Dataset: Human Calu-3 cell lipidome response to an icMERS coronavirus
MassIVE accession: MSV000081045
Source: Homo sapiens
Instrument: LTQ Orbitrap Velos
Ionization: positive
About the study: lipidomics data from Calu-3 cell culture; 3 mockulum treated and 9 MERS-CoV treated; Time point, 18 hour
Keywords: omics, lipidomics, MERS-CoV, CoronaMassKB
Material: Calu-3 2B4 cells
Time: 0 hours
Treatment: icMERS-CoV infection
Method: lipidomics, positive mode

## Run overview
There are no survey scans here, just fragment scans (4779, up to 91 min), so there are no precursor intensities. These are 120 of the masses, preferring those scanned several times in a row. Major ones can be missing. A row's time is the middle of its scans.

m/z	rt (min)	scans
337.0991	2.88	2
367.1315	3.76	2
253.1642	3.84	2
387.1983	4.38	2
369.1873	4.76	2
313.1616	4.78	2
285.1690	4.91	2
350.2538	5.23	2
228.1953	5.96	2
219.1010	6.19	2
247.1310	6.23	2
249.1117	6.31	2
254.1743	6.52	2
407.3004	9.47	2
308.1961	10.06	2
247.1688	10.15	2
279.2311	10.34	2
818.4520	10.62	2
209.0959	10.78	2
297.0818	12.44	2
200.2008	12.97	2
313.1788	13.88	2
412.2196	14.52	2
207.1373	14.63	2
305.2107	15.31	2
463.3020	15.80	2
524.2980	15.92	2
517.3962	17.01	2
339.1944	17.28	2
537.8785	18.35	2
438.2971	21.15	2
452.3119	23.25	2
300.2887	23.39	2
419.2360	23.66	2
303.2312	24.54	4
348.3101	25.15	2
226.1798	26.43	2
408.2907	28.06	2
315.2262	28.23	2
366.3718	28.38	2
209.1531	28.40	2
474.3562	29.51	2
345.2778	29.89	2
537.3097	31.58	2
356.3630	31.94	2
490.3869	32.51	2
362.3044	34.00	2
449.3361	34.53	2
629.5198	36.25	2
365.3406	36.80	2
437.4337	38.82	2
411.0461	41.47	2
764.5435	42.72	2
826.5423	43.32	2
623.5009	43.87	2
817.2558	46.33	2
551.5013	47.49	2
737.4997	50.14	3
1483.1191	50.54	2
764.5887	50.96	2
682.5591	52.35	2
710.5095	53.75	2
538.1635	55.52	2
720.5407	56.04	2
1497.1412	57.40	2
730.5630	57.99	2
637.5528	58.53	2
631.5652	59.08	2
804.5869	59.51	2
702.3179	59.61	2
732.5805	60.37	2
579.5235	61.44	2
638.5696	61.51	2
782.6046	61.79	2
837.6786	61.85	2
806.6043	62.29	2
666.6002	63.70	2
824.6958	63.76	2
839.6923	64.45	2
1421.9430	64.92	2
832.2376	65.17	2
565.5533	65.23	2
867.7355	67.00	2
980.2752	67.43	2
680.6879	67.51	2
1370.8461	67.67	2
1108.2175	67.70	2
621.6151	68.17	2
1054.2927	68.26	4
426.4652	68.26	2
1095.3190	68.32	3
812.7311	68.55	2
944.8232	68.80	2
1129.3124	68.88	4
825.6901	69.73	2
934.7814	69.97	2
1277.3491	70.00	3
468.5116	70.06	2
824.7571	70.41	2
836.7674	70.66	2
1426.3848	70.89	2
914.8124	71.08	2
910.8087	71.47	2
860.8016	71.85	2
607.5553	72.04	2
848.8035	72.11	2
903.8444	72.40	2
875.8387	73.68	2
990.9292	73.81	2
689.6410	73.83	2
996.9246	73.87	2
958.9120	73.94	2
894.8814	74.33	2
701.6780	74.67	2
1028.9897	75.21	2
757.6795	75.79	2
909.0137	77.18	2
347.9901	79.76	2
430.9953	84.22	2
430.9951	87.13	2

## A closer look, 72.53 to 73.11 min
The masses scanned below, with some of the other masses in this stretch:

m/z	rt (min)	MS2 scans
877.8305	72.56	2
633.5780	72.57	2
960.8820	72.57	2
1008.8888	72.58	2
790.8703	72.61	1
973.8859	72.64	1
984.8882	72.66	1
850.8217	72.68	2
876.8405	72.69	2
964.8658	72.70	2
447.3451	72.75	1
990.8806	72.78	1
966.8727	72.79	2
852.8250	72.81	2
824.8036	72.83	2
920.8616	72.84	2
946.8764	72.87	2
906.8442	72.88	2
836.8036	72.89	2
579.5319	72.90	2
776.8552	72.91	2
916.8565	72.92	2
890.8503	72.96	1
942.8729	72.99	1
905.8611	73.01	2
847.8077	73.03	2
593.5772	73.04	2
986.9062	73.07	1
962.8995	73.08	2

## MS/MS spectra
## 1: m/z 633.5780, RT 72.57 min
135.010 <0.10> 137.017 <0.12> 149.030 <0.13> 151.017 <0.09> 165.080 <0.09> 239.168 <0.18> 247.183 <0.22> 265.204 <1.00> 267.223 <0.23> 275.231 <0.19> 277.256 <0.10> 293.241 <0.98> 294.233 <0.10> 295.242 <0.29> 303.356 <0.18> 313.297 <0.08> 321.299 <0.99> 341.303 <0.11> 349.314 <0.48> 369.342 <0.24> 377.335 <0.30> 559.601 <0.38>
Tentative composition C41H77O4+. A better scan would help confirm this.

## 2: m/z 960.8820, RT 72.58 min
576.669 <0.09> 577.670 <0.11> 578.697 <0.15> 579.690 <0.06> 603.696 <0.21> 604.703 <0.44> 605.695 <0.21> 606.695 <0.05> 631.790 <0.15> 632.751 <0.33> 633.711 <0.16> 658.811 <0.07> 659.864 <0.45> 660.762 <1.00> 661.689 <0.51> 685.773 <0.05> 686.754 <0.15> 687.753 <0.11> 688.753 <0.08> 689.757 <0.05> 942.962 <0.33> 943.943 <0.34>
Tentative composition C61H116NO6+. The selected precursor is its M+2 isotope peak.

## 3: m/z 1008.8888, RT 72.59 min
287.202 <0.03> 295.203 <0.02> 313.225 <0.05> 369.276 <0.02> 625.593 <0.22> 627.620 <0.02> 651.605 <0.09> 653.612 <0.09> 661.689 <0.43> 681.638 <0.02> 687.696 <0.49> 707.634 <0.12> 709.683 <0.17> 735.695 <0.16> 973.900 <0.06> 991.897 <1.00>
Tentative composition C65H118NO6+. A better scan would help confirm this. (p = 0.76).
Peak formulas, by exact mass: 991.897 C65H117NO5+•; 709.683 C49H89O2+; 707.634 C48H83O3+; 661.689 C45H89O2+; 651.605 C45H79O2+; 625.593 C43H77O2+

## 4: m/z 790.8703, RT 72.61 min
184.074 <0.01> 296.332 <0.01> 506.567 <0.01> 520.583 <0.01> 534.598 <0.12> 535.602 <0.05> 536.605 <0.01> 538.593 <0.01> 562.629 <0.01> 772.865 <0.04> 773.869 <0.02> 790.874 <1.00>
[M+H]+ of C54H111NO; a weak lead is N,N-dioctadecyloctadecan-1-amine oxide, CCCCCCCCCCCCCCCCCC[N+]([O-])(CCCCCCCCCCCCCCCCCC)CCCCCCCCCCCCCCCCCC or something close to it. (p = 0.60).
Peak formulas, by exact mass: 790.874 C54H112NO+ precursor; 772.865 C54H110N+; 562.629 C39H80N+; 538.593 C36H76NO+; 534.598 C37H76N+; 520.583 C36H74N+; 506.567 C35H72N+; 296.332 C20H42N+

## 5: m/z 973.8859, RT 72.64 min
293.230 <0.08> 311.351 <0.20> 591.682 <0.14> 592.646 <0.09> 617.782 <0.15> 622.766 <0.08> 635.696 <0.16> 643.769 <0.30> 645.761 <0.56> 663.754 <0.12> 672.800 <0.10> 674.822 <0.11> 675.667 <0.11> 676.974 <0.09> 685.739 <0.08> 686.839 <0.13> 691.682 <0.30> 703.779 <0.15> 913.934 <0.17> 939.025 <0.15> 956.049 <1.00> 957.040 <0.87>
Tentative composition C61H117N2O6+. This ion alone may not settle the call.

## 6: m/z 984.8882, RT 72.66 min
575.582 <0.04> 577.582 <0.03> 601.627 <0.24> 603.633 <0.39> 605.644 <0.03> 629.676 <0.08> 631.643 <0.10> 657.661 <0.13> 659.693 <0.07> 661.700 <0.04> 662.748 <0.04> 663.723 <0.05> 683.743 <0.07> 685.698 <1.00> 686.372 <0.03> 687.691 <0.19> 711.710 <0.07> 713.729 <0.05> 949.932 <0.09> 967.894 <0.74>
Tentative composition C63H118NO6+. A better scan would help confirm this. (p = 0.83).
Peak formulas, by exact mass: 967.894 C63H117NO5+•; 683.743 C49H95+; 601.627 C42H81O+

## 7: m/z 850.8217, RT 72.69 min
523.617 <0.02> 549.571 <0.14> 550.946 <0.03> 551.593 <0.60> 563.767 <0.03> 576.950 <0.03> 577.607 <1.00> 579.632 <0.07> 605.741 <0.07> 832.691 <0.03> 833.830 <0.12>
Tentative composition C54H108NO5+. A better scan would help confirm this.

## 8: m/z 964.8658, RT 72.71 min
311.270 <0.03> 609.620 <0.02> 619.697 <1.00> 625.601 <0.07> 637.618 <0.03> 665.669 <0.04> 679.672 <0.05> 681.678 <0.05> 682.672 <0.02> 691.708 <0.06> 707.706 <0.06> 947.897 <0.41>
Tentative composition C63H114NO5+. A better scan would help confirm this. (p = 0.78).
Peak formulas, by exact mass: 707.706 C50H91O+; 691.708 C50H91+

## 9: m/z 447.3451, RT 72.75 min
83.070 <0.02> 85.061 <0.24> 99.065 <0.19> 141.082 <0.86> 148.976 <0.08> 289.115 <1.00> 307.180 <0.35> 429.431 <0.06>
Tentative composition C28H47O4+. A better scan would help confirm this. Much of the strong signal is not assigned to this ion.

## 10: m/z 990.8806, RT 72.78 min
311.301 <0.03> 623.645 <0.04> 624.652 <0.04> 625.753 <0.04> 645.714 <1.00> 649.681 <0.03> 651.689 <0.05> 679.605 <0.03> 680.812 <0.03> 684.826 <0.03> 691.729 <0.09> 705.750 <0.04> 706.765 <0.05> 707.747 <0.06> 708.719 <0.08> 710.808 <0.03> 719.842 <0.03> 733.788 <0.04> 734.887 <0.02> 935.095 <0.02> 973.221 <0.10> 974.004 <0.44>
Tentative composition C65H116NO5+. A better scan would help confirm this. (p = 0.72)

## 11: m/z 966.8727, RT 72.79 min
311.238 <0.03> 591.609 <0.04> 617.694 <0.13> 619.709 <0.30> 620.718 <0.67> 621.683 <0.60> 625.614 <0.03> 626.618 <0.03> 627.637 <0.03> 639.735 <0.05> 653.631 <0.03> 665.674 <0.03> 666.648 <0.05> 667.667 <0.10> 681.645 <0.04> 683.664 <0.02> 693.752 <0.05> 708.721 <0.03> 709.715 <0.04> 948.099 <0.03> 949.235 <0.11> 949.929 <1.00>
Tentative composition C63H114NO5+. The selected precursor is its M+2 isotope peak.

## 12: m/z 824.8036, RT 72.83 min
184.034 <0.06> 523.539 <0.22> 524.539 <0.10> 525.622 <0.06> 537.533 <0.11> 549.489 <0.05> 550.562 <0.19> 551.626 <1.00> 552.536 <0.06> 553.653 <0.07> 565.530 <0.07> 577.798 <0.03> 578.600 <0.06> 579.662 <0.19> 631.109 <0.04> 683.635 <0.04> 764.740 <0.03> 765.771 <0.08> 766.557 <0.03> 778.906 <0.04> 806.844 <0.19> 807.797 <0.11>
Tentative composition C52H106NO5+.

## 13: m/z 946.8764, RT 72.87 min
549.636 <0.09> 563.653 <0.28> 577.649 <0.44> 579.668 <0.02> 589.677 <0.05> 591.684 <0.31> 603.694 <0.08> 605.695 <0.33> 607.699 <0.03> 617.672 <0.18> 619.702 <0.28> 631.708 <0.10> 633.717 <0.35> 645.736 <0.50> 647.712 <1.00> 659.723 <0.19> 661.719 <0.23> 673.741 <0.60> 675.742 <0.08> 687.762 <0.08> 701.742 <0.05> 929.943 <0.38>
Tentative composition C60H116NO6+.

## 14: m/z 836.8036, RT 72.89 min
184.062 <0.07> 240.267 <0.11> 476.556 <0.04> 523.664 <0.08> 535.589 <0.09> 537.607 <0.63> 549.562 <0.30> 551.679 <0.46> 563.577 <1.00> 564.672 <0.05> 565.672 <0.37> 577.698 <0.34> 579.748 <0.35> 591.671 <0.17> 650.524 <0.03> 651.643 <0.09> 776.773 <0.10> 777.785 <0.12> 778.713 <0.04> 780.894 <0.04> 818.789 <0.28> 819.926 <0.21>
Ion formula C53H106NO5+; adduct and structure open.

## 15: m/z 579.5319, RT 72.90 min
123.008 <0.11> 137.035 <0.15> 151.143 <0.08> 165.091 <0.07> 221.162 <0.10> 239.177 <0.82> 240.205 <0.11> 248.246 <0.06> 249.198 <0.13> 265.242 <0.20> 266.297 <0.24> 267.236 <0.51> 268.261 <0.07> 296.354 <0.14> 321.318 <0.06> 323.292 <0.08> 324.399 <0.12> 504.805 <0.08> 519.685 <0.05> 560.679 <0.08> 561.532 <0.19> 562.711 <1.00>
Ion formula C37H71O4+; adduct and structure open. A better scan would help confirm this.

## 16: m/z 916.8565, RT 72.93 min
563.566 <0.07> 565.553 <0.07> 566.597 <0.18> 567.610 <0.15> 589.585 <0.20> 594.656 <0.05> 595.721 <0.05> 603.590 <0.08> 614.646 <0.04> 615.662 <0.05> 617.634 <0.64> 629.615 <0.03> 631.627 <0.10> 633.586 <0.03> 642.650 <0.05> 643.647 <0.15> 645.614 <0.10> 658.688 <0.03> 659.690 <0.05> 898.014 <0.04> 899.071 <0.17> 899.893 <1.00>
Tentative composition C59H112NO5+. The selected precursor is its M+2 isotope peak.

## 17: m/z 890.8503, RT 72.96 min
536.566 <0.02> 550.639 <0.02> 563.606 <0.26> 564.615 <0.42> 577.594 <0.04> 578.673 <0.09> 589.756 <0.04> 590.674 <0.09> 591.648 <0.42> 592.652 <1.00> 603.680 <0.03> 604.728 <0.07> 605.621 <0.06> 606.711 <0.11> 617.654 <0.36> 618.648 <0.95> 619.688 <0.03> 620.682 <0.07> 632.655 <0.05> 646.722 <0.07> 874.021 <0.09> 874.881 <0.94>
Tentative composition C57H112NO5+.

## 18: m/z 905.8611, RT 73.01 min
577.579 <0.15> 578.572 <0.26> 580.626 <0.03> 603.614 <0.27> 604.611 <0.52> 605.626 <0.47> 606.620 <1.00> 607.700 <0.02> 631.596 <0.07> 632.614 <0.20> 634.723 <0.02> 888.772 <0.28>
Tentative composition C57H113N2O5+. A better scan would help confirm this. (p = 0.73).
Peak formulas, by exact mass: 631.596 C37H79N2O5+; 606.620 C40H80NO2+; 605.626 C41H81O2+

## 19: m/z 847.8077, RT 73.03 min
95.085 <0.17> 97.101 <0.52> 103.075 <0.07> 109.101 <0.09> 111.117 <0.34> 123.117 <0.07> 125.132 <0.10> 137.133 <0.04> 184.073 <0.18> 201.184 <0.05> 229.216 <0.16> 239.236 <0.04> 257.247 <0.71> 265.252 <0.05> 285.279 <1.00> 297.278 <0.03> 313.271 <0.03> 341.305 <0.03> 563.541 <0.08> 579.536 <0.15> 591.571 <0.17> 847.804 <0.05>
Tentative composition C55H107O5+.
Peak formulas, by exact mass: 847.804 C55H107O5+ precursor; 591.571 C39H75O3+; 579.536 C37H71O4+; 563.541 C37H71O3+; 285.279 C18H37O2+; 265.252 C18H33O+; 257.247 C16H33O2+; 229.216 C14H29O2+; 201.184 C12H25O2+; 137.133 C10H17+; 125.132 C9H17+; 123.117 C9H15+; 111.117 C8H15+; 109.101 C8H13+; 103.075 C5H11O2+; 97.101 C7H13+; 95.085 C7H11+

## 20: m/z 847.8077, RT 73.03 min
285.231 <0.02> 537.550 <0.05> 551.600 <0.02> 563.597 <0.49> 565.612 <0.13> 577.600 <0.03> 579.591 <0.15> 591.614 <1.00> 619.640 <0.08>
Tentative composition C55H107O5+. A better scan would help confirm this. Much of the strong signal is not assigned to this ion.

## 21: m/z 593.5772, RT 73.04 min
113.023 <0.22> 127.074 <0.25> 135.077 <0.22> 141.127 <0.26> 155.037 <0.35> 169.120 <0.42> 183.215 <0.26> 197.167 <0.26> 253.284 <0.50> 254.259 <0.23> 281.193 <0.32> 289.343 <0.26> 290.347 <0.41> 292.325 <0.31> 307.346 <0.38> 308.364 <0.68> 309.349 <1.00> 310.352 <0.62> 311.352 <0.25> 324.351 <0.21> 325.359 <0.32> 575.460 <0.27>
Low-mass fragments fit 141.127 C9H17O+, 113.023 C5H5O3+. No confident formula. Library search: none.

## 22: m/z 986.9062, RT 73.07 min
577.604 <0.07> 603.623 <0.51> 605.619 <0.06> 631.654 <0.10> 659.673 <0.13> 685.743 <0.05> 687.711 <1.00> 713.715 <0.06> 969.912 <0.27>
Ion formula C63H120NO6+; adduct and structure open. A better scan would help confirm this.

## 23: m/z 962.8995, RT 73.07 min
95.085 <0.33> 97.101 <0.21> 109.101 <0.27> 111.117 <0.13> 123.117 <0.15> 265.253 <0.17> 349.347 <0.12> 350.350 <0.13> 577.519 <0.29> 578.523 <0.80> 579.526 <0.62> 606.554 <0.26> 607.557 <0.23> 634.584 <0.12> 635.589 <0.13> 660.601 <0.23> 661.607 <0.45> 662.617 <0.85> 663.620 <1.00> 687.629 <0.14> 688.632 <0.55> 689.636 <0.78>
Tentative composition C61H118NO6+. The selected precursor is its M+2 isotope peak.

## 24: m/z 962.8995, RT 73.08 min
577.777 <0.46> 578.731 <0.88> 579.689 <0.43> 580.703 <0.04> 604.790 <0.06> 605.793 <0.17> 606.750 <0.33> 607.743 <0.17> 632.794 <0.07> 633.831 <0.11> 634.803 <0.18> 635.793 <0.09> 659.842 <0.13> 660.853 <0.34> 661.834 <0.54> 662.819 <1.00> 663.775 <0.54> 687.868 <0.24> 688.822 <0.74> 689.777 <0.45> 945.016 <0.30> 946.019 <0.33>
Tentative composition C61H118NO6+. The selected precursor is its M+2 isotope peak.

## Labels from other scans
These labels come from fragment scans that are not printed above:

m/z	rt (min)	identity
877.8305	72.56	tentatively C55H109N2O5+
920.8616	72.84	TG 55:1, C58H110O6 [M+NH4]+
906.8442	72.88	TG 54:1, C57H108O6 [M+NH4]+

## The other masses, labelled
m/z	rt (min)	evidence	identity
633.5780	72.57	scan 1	tentatively C41H77O4+
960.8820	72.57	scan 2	perhaps an isotope peak of C61H116NO6+
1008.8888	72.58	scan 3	tentatively C65H118NO6+
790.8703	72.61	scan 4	tentatively N,N-dioctadecyloctadecan-1-amine oxide or an isomer, C54H111NO [M+H]+, usually a lab contaminant
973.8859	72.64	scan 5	tentatively C61H117N2O6+
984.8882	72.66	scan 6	tentatively C63H118NO6+
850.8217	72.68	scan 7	tentatively C54H108NO5+
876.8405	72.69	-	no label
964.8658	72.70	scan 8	tentatively C63H114NO5+
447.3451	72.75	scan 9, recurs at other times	tentatively C28H47O4+ (the spectrum may be mixed) (perhaps background, or a peak's tail)
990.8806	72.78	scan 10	tentatively C65H116NO5+
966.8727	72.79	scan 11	perhaps an isotope peak of C63H114NO5+
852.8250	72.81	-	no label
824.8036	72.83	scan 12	tentatively C52H106NO5+
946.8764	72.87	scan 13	tentatively C60H116NO6+
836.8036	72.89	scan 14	probably C53H106NO5+
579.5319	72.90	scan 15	probably C37H71O4+
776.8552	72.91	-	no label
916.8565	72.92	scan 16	perhaps an isotope peak of C59H112NO5+
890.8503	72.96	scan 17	tentatively C57H112NO5+
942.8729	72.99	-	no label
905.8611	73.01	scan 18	tentatively C57H113N2O5+
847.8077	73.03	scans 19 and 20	tentatively C55H107O5+
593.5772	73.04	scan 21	no label
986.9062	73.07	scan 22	probably C63H120NO6+
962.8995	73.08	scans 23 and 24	perhaps an isotope peak of C61H118NO6+